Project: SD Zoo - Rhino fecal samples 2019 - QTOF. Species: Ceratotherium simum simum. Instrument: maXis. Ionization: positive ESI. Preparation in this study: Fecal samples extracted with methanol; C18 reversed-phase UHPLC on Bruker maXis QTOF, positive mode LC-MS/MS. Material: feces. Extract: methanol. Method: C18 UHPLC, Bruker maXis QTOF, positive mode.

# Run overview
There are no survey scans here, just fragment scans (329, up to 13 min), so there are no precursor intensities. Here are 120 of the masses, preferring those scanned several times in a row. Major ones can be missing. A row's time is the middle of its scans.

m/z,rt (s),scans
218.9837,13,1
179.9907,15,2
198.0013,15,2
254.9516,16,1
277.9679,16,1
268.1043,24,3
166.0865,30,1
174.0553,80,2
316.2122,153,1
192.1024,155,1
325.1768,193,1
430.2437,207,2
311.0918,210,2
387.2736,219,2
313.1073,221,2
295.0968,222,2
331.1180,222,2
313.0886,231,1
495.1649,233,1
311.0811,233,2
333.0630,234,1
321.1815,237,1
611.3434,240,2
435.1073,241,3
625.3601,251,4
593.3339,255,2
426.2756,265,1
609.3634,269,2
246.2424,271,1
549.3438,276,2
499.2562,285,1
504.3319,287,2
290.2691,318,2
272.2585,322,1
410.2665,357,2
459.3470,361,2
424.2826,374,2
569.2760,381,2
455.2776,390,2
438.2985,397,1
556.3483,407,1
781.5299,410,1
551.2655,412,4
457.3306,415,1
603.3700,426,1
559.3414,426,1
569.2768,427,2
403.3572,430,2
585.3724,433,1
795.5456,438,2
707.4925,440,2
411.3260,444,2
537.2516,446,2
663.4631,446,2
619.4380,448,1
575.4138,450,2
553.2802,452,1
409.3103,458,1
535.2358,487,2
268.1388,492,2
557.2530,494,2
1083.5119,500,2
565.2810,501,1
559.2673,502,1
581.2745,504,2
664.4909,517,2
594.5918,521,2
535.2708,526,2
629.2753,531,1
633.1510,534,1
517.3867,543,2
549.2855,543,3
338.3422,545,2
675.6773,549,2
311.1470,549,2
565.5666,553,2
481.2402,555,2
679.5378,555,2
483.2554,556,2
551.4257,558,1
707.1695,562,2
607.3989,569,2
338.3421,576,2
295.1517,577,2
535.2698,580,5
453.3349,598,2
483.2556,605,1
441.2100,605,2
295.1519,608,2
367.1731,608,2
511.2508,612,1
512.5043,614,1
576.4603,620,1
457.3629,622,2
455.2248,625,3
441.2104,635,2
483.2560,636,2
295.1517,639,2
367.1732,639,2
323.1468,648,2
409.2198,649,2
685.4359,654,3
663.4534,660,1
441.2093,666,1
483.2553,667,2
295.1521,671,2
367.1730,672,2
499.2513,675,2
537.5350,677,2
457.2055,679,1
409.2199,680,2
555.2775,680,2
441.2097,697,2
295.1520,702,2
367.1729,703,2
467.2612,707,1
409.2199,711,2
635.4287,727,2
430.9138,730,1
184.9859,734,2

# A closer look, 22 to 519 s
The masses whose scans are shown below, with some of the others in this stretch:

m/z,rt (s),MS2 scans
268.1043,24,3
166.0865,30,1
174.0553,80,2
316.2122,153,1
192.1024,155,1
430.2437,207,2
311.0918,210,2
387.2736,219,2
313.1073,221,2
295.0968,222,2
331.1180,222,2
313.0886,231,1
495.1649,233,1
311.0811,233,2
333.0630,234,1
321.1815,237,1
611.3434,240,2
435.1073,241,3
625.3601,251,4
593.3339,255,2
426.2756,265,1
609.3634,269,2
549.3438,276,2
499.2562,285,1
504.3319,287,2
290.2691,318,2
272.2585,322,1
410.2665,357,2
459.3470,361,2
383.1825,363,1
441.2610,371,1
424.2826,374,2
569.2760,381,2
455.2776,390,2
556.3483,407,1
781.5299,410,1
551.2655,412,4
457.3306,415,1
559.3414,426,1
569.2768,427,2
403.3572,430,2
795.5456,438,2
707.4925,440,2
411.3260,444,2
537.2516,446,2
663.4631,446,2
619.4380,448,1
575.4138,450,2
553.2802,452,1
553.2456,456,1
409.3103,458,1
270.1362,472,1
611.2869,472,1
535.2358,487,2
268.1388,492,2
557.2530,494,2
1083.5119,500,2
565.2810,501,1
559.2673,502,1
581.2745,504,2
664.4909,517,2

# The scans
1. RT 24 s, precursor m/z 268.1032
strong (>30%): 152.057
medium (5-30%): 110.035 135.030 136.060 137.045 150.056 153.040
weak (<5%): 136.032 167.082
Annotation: C10H14N5O4+; most likely C10H13N5O4 as [M+H]+. No structure assigned. Likely class: Purine nucleosides.
Peak assignments:
  110.035 C4H4N3O+ (C6H10N2O3 lost)
  135.030 C5H3N4O+ (C5H11NO3 lost)
  136.060 C4H10NO4+ (C6H4N4 lost)
  137.045 C5H5N4O+ (C5H9NO3 lost)
  150.056 C8H8NO2+ (C2H6N4O2 lost)
  152.057 C5H6N5O+ (C5H8O3 lost)
  153.040 C5H5N4O2+ (C5H9NO2 lost)
  167.082 C8H11N2O2+ (C2H3N3O2 lost)

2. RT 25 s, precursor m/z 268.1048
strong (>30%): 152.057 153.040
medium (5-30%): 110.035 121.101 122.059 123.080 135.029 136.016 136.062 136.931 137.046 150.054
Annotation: C10H14N5O4+; most likely C10H13N5O4 as [M+H]+. No structure assigned. Likely class: Purine nucleosides.
Peak assignments:
  110.035 C4H4N3O+ (C6H10N2O3 lost)
  136.062 C5H6N5+ (C5H8O4 lost)
  137.046 C5H5N4O+ (C5H9NO3 lost)
  150.054 C8H8NO2+ (C2H6N4O2 lost)
  152.057 C5H6N5O+ (C5H8O3 lost)
  153.040 C5H5N4O2+ (C5H9NO2 lost)

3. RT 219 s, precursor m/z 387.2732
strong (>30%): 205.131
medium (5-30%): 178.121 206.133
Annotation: Composition C20H36N4NaO2+; not identified further.
Peak assignments:
  178.121 C9H17NNaO+
  205.131 C10H18N2NaO+ (C10H18N2O lost)

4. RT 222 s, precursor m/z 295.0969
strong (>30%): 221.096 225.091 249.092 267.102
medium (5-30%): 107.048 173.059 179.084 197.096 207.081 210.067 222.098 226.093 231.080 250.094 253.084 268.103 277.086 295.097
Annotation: Composition C18H15O4+; not identified further.
Peak assignments:
  173.059 C11H9O2+ (C7H6O2 lost)
  179.084 C14H11+ (C4H4O4 lost)
  197.096 C14H13O+ (C4H2O3 lost)
  207.081 C15H11O+ (C3H4O3 lost)
  221.096 C16H13O+ (C2H2O3 lost)
  225.091 C15H13O2+ (C3H2O2 lost)
  231.080 C17H11O+ (CH2O2 + H2O lost)
  249.092 C17H13O2+ (CH2O2 lost)
  267.102 C17H15O3+ (CO lost)
  277.086 C18H13O3+ (H2O lost)
  295.097 C18H15O4+ (precursor)

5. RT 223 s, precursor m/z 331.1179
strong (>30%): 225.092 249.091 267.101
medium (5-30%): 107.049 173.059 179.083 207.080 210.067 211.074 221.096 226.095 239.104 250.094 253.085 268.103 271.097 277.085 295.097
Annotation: C18H19O6+; most likely C18H18O6 as [M+H]+. No structure assigned.
Peak assignments:
  107.049 C7H7O+
  173.059 C11H9O2+ (C7H10O4 lost)
  207.080 C15H11O+ (C3H8O5 lost)
  221.096 C16H13O+ (C2H6O5 lost)
  225.092 C15H13O2+ (C3H6O4 lost)
  249.091 C17H13O2+
  253.085 C16H13O3+ (C2H6O3 lost)
  267.101 C17H15O3+ (CH2O2 + H2O lost)
  271.097 C16H15O4+ (C2H4O2 lost)
  277.085 C18H13O3+ (3 H2O lost)
  295.097 C18H15O4+ (2 H2O lost)

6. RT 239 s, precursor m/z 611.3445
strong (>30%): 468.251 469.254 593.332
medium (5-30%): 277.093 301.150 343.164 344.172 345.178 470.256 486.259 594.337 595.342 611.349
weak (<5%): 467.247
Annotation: C33H47N4O7+; most likely C33H46N4O7 as [M+H]+. No structure assigned. Likely class: Tetrapyrroles and derivatives.
Candidates for C33H46N4O7 [M+H]+, with the chance of each:
  CCC1C(C=C2NC(Cc3[nH]c(CC4NC(=O)C(C(C)O)=C4C)c(C)c3CCC(=O)O)=C(CCC(=O)O)C2C)NC(=O)C1C (0.06)
  CC=C1C(O)NC(Cc2[nH]c(C=c3[nH]c(=C(O)C4NC(=O)C(C)C4CC)c(C)c3CCC(=O)O)c(CCC(=O)O)c2C)C1C (0.06)
  something else (0.88)
Peak assignments:
  277.093 C12H13N4O4+
  301.150 C12H21N4O5+
  344.172 C16H26NO7+
  467.247 C22H35N4O7+ (C11H12 lost)
  486.259 C26H36N3O6+ (C7H11NO lost)
  593.332 C33H45N4O6+ (H2O lost)
  611.349 C33H47N4O7+ (precursor)

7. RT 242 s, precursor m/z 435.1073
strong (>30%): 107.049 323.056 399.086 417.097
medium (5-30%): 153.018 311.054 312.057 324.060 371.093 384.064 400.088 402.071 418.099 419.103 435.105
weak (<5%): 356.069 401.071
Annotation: C24H19O8+; most likely C24H18O8 as [M+H]+. No structure assigned.
Peak assignments:
  107.049 C7H7O+
  153.018 C7H5O4+
  311.054 C17H11O6+ (C7H8O2 lost)
  323.056 C18H11O6+ (C6H8O2 lost)
  371.093 C23H15O5+ (CH2O2 + H2O lost)
  399.086 C24H15O6+ (2 H2O lost)
  417.097 C24H17O7+ (H2O lost)
  435.105 C24H19O8+ (precursor)

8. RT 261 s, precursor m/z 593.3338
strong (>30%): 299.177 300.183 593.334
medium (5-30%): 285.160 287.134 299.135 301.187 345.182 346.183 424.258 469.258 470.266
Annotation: C33H45N4O6+; most likely C33H44N4O6 as [M+H]+. No structure assigned. Likely class: Tetrapyrroles and derivatives.
Candidates for C33H44N4O6 [M+H]+, with the chance of each:
  Urobilinogen, CCC1=C(C)C(Cc2[nH]c(Cc3[nH]c(CC4NC(=O)C(C)=C4CC)c(C)c3CCC(=O)O)c(CCC(=O)O)c2C)NC1=O (0.49)
  CCC=C(C)C(Cc1[nH]c(C=C2N=C(CC3NC(=O)C(C)=C3CC)C(C)=C2CCC(=O)O)c(CCC(=O)O)c1C)NC=O (0.04)
  something else (0.47)
Peak assignments:
  285.160 C17H21N2O2+
  287.134 C11H19N4O5+
  299.135 C12H19N4O5+
  299.177 C18H23N2O2+
  345.182 C19H25N2O4+
  346.183 C23H24NO2+
  424.258 C25H34N3O3+ (C8H11NO3 lost)
  469.258 C28H37O6+ (C5H8N4 lost)
  593.334 C33H45N4O6+ (precursor)

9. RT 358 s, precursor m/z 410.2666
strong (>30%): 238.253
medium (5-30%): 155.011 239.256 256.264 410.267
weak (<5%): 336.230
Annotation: Lipid LPE O-14:1 (C19H40NO6P, [M+H]+); chains and positions are not fixed.
Peak assignments:
  155.011 C3H8O5P+
  238.253 C16H32N+ (C3H9O6P lost)
  256.264 C16H34NO+ (C3H7O5P lost)
  336.230 C16H35NO4P+ (C3H6O2 lost)
  410.267 C19H41NO6P+ (precursor)

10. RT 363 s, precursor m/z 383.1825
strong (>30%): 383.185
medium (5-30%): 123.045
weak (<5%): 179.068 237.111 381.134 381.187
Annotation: Ion formula probably C21H28NaO5+.
Peak assignments:
  179.068 C8H12NaO3+
  383.185 C21H28NaO5+ (precursor)

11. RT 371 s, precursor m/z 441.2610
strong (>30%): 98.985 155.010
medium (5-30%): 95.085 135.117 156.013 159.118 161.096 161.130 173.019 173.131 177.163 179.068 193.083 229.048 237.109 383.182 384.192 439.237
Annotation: C20H42O8P+; most likely C20H41O8P as [M+H]+. No structure assigned. Likely class: Glycerophospholipids.
Candidates for C20H41O8P [M+H]+, with the chance of each:
  CCCCCCCCCCCCCC(=O)OCC(O)COP(=O)(O)OCC(C)O (0.22)
  CCCCCCCCCCCCCCCC(=O)OC(COCO)COP(=O)(O)O (0.12)
  CCCCCCCCCCCCCC(=O)OCCCOP(=O)(O)OCC(O)CO (0.04)
  something else (0.62)
Peak assignments:
  95.085 C7H11+
  98.985 H4O4P+
  135.117 C10H15+
  155.010 C3H8O5P+
  159.118 C12H15+
  161.096 C11H13O+
  177.163 C13H21+
  383.182 C16H32O8P+ (C4H10 lost)

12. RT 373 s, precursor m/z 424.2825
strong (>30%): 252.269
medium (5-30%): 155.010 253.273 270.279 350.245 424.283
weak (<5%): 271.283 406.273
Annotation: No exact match. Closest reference: LPE O-16:1 ([M+H]+ 438.2979), shifted by -14.0157 (-CH2). Likely C20H42NO6P, observed as [M+H]+. Probably one CH2 fewer (demethylated form or lower homolog); the site is not known. The scaffold is a hypothesis.
Peak assignments:
  155.010 C3H8O5P+
  252.269 C17H34N+ (C3H9O6P lost)
  270.279 C17H36NO+ (C3H7O5P lost)
  350.245 C17H37NO4P+ (C3H6O2 lost)
  406.273 C20H41NO5P+ (H2O lost)
  424.283 C20H43NO6P+ (precursor)

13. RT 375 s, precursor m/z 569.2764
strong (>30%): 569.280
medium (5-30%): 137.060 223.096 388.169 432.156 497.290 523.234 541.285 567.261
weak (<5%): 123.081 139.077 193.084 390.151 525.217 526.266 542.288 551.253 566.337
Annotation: Losses from the precursor: CO to 541.285, C2H6O to 523.234.

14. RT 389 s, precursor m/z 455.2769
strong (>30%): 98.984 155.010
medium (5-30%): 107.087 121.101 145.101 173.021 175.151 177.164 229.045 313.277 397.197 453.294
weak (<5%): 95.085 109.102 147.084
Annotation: C21H44O8P+; most likely C21H43O8P as [M+H]+. No structure assigned. Likely class: Glycerophospholipids.
Peak assignments:
  95.085 C7H11+
  98.984 H4O4P+
  109.102 C8H13+
  121.101 C9H13+
  145.101 C11H13+
  155.010 C3H8O5P+
  173.021 C3H10O6P+
  177.164 C13H21+
  313.277 C19H37O3+ (C2H7O5P lost)
  397.197 C17H34O8P+ (C4H10 lost)

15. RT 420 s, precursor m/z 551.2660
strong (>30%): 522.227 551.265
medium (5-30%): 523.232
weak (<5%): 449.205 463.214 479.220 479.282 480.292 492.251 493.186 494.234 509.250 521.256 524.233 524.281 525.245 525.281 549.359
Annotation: C33H35N4O4+; most likely C33H34N4O4 as [M+H]+. No structure assigned. Likely class: Tetrapyrroles and derivatives.
Candidates for C33H34N4O4 [M+H]+, with the chance of each:
  CCCC1=C(C)c2cc3nc(cc4[nH]c(cc5[nH]c6c(c1n2)C(=O)OC(=O)c6c5C)C(CC)C4C)C(C(C)=O)=C3C (0.20)
  CCC1=C(C)C2=NC1=CC1=NC3=C(C(=O)OC(=O)C3=C1C)C1=NC(=CC3=NC(=C2)C(CC)=C3C)C(C)C1CCCO (in silico) (0.05)
  something else (0.75)
Peak assignments:
  463.214 C29H27N4O2+ (C4H8O2 lost)
  479.282 C31H35N4O+ (C2O3 lost)
  493.186 C29H25N4O4+ (C4H10 lost)
  494.234 C32H32NO4+ (CH3N3 lost)
  521.256 C32H33N4O3+ (CH2O lost)
  551.265 C33H35N4O4+ (precursor)

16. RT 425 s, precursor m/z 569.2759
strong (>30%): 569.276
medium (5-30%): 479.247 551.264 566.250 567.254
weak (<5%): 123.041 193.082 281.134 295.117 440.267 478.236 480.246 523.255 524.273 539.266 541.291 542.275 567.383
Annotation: Ion formula probably C33H37N4O5+. A better scan would help confirm this.
Peak assignments:
  193.082 C6H13N2O5+
  281.134 C22H17+
  295.117 C16H15N4O2+
  440.267 C29H34N3O+ (C4H3NO4 lost)
  479.247 C30H31N4O2+ (C3H6O3 lost)
  480.246 C27H34N3O5+ (C6H3N lost)
  539.266 C32H35N4O4+ (CH2O lost)
  551.264 C33H35N4O4+ (H2O lost)
  569.276 C33H37N4O5+ (precursor)

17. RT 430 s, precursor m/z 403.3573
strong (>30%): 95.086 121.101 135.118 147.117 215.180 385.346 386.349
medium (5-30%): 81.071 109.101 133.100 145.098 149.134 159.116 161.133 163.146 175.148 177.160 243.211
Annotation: Composition C27H47O2+; not identified further. Likely class: Steroids and steroid derivatives.
Peak assignments:
  81.071 C6H9+
  95.086 C7H11+
  109.101 C8H13+
  121.101 C9H13+
  133.100 C10H13+
  135.118 C10H15+
  147.117 C11H15+
  149.134 C11H17+
  159.116 C12H15+
  161.133 C12H17+
  175.148 C13H19+
  215.180 C16H23+ (C11H24O2 lost)
  243.211 C18H27+ (C9H20O2 lost)
  385.346 C27H45O+ (H2O lost)

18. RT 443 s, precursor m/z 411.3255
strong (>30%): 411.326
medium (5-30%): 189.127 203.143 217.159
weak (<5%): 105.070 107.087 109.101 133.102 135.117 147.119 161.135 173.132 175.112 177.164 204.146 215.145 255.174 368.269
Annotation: Composition C28H43O2+; not identified further.
Peak assignments:
  105.070 C8H9+
  109.101 C8H13+
  133.102 C10H13+
  135.117 C10H15+
  173.132 C13H17+
  175.112 C12H15O+
  177.164 C13H21+
  189.127 C13H17O+
  203.143 C14H19O+
  215.145 C15H19O+ (C13H24O lost)
  217.159 C15H21O+ (C13H22O lost)
  255.174 C18H23O+ (C10H20O lost)
  411.326 C28H43O2+ (precursor)

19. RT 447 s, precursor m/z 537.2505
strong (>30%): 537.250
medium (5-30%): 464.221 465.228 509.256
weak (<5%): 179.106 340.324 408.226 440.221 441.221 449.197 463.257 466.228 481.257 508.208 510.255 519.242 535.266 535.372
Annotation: C32H33N4O4+; most likely C32H32N4O4 as [M+H]+. No structure assigned. Likely class: Tetrapyrroles and derivatives.
Candidates for C32H32N4O4 [M+H]+, with the chance of each:
  C=Cc1c(C)c2cc3nc(cc4[nH]c(cc5nc(cc1[nH]2)C(C)=C5CC)c(C)c4C(=O)O)C(CCC(=O)O)=C3C (0.10)
  CCC1=C(C)C2=CC3=NC(=CC4=NC(=CC5=NC(=CC1=N2)C(C)=C5)C(C)=C4CCC(=O)O)C(CCC(=O)O)=C3C (0.06)
  something else (0.84)
Peak assignments:
  440.221 C29H30NO3+ (C3H3N3O lost)
  449.197 C28H25N4O2+ (C4H8O2 lost)
  464.221 C31H30NO3+ (CH3N3O lost)
  465.228 C29H29N4O2+ (C3H4O2 lost)
  481.257 C30H33N4O2+ (C2O2 lost)
  509.256 C31H33N4O3+ (CO lost)
  519.242 C32H31N4O3+ (H2O lost)
  537.250 C32H33N4O4+ (precursor)

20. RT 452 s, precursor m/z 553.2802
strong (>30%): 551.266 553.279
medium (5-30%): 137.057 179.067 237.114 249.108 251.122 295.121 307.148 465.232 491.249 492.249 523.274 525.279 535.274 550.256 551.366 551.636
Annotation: Ion formula probably C30H42NaO8+. A better scan would help confirm this.

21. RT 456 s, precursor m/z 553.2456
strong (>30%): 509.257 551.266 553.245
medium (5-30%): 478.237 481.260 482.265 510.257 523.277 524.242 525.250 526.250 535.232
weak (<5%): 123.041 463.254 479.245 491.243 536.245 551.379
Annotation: Ion formula probably C32H33N4O5+. A better scan would help confirm this.

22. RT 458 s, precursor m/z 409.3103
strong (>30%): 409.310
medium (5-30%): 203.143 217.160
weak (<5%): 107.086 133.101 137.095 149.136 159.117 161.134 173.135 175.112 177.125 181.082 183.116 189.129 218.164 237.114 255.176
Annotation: Ion formula probably C28H41O2+.
Candidates for C28H40O2 [M+H]+, with the chance of each:
  CC1CC(=O)CC2(C)C1CCC1(C)C2CC=C2C3=C(CCC(C)(C)C3=O)CCC21C (0.39)
  ganodesterone, CC(C)C(C)C=CC(C)C1CCC2C3=CC(=O)C4=CC(=O)CCC4(C)C3CCC21C (0.06)
  CC1(C)CC(=O)C2=C(C1)C1=CCC3C(C)(CCC4C(C)(C)C(=O)CCC43C)C1CC2 (0.03)
  something else (0.52)
Peak assignments:
  107.086 C8H11+
  133.101 C10H13+
  137.095 C9H13O+
  159.117 C12H15+
  161.134 C12H17+
  175.112 C12H15O+
  183.116 C14H15+
  189.129 C13H17O+
  203.143 C14H19O+
  217.160 C15H21O+ (C13H20O lost)
  255.176 C18H23O+ (C10H18O lost)
  409.310 C28H41O2+ (precursor)

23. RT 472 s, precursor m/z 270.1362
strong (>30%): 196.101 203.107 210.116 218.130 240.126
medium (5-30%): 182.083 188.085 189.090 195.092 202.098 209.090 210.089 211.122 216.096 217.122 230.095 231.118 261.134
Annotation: Ranked ion formulas (unconfirmed): C13H21ClN3O+ 0.40. Losses from the precursor: CH2O to 240.126, C2H4O2 to 210.116.

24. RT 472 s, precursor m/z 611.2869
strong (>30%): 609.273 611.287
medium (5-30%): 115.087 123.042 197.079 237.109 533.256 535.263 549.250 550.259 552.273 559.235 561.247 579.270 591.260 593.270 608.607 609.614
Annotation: Ion formula probably C35H39N4O6+.

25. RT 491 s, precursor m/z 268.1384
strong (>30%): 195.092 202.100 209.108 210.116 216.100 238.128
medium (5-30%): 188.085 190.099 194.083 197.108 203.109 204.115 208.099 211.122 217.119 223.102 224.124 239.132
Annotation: Losses from the precursor: CH2O to 238.128.

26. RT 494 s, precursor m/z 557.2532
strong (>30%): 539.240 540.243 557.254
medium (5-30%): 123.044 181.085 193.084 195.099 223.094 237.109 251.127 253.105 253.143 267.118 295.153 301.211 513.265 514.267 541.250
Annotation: Losses from the precursor: H2O to 539.240, CO2 to 513.265.

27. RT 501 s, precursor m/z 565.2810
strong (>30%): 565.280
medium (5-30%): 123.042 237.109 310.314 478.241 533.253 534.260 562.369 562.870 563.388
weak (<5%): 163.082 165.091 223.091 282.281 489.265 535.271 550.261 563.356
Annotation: Ion formula probably C34H37N4O4+. A better scan would help confirm this.

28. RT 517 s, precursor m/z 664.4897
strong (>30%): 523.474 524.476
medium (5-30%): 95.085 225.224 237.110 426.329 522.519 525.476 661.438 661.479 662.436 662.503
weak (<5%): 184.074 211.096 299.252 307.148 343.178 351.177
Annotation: Fragments are those of a phosphatidylethanolamine. Mass fits PE 30:0, C35H70NO8P, as [M+H]+. Only the total of carbons and double bonds is known.
Peak assignments:
  95.085 C7H11+
  211.096 C11H15O4+
  523.474 C33H63O4+ (C2H8NO4P lost)

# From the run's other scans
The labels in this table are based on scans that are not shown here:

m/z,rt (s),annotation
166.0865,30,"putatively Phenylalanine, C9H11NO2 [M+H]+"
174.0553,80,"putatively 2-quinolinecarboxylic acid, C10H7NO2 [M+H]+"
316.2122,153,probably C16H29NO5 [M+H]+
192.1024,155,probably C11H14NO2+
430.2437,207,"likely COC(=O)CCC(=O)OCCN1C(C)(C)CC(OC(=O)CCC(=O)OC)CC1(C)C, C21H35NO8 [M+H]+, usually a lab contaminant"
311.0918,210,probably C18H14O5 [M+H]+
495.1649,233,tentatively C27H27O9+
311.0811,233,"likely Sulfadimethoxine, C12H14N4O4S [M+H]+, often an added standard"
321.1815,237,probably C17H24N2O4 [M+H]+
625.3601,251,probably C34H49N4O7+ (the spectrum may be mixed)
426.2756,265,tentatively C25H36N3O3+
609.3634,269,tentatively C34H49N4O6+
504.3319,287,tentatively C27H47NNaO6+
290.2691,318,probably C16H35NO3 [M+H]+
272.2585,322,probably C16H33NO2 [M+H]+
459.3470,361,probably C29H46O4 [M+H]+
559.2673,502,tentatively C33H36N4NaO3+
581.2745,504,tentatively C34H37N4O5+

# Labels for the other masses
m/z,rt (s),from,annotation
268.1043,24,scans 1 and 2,probably C10H13N5O4 [M+H]+
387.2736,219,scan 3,C20H36N4NaO2+
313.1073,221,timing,probably [M+H-H2O]+ of the molecule that gives 331.1180 (C18H18O6)
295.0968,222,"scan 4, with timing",probably [M+H-2H2O]+ of the molecule that gives 331.1180 (C18H18O6)
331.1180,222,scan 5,probably C18H18O6 [M+H]+
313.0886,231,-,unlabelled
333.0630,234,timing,"probably [M+Na]+ of the molecule that gives 311.0811 (likely Sulfadimethoxine), often an added standard"
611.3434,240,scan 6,probably C33H46N4O7 [M+H]+
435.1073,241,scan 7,probably C24H18O8 [M+H]+
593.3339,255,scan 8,probably C33H44N4O6 [M+H]+
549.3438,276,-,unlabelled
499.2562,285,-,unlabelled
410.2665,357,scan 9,"LPE O-14:1, C19H40NO6P [M+H]+"
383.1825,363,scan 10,tentatively C21H28NaO5+
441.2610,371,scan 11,probably C20H41O8P [M+H]+
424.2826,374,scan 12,probably C20H42NO6P [M+H]+
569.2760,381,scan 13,unlabelled
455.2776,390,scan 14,probably C21H43O8P [M+H]+
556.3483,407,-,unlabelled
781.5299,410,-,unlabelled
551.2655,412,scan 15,probably C33H34N4O4 [M+H]+
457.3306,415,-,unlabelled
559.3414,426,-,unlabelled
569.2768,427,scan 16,tentatively C33H37N4O5+
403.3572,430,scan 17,C27H47O2+
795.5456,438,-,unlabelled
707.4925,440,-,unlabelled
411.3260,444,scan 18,C28H43O2+
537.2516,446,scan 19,probably C32H32N4O4 [M+H]+
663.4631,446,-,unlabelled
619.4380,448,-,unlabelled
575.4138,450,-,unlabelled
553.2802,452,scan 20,tentatively C30H42NaO8+
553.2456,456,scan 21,tentatively C32H33N4O5+
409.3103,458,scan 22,tentatively C28H41O2+
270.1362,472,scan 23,unlabelled
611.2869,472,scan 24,tentatively C35H39N4O6+
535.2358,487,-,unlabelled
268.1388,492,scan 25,unlabelled
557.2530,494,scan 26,unlabelled
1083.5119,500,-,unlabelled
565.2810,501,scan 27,tentatively C34H37N4O4+
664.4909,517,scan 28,"PE 30:0, C35H70NO8P [M+H]+"

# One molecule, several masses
- At 222 s, 3 masses probably come from one molecule, C18H18O6: 331.1180 [M+H]+, 313.1073 [M+H-H2O]+ and 295.0968 [M+H-2H2O]+.
- At 233 s, 2 masses probably come from one molecule, likely Sulfadimethoxine (C12H14N4O4S), often an added standard: 311.0811 [M+H]+ and 333.0630 [M+Na]+.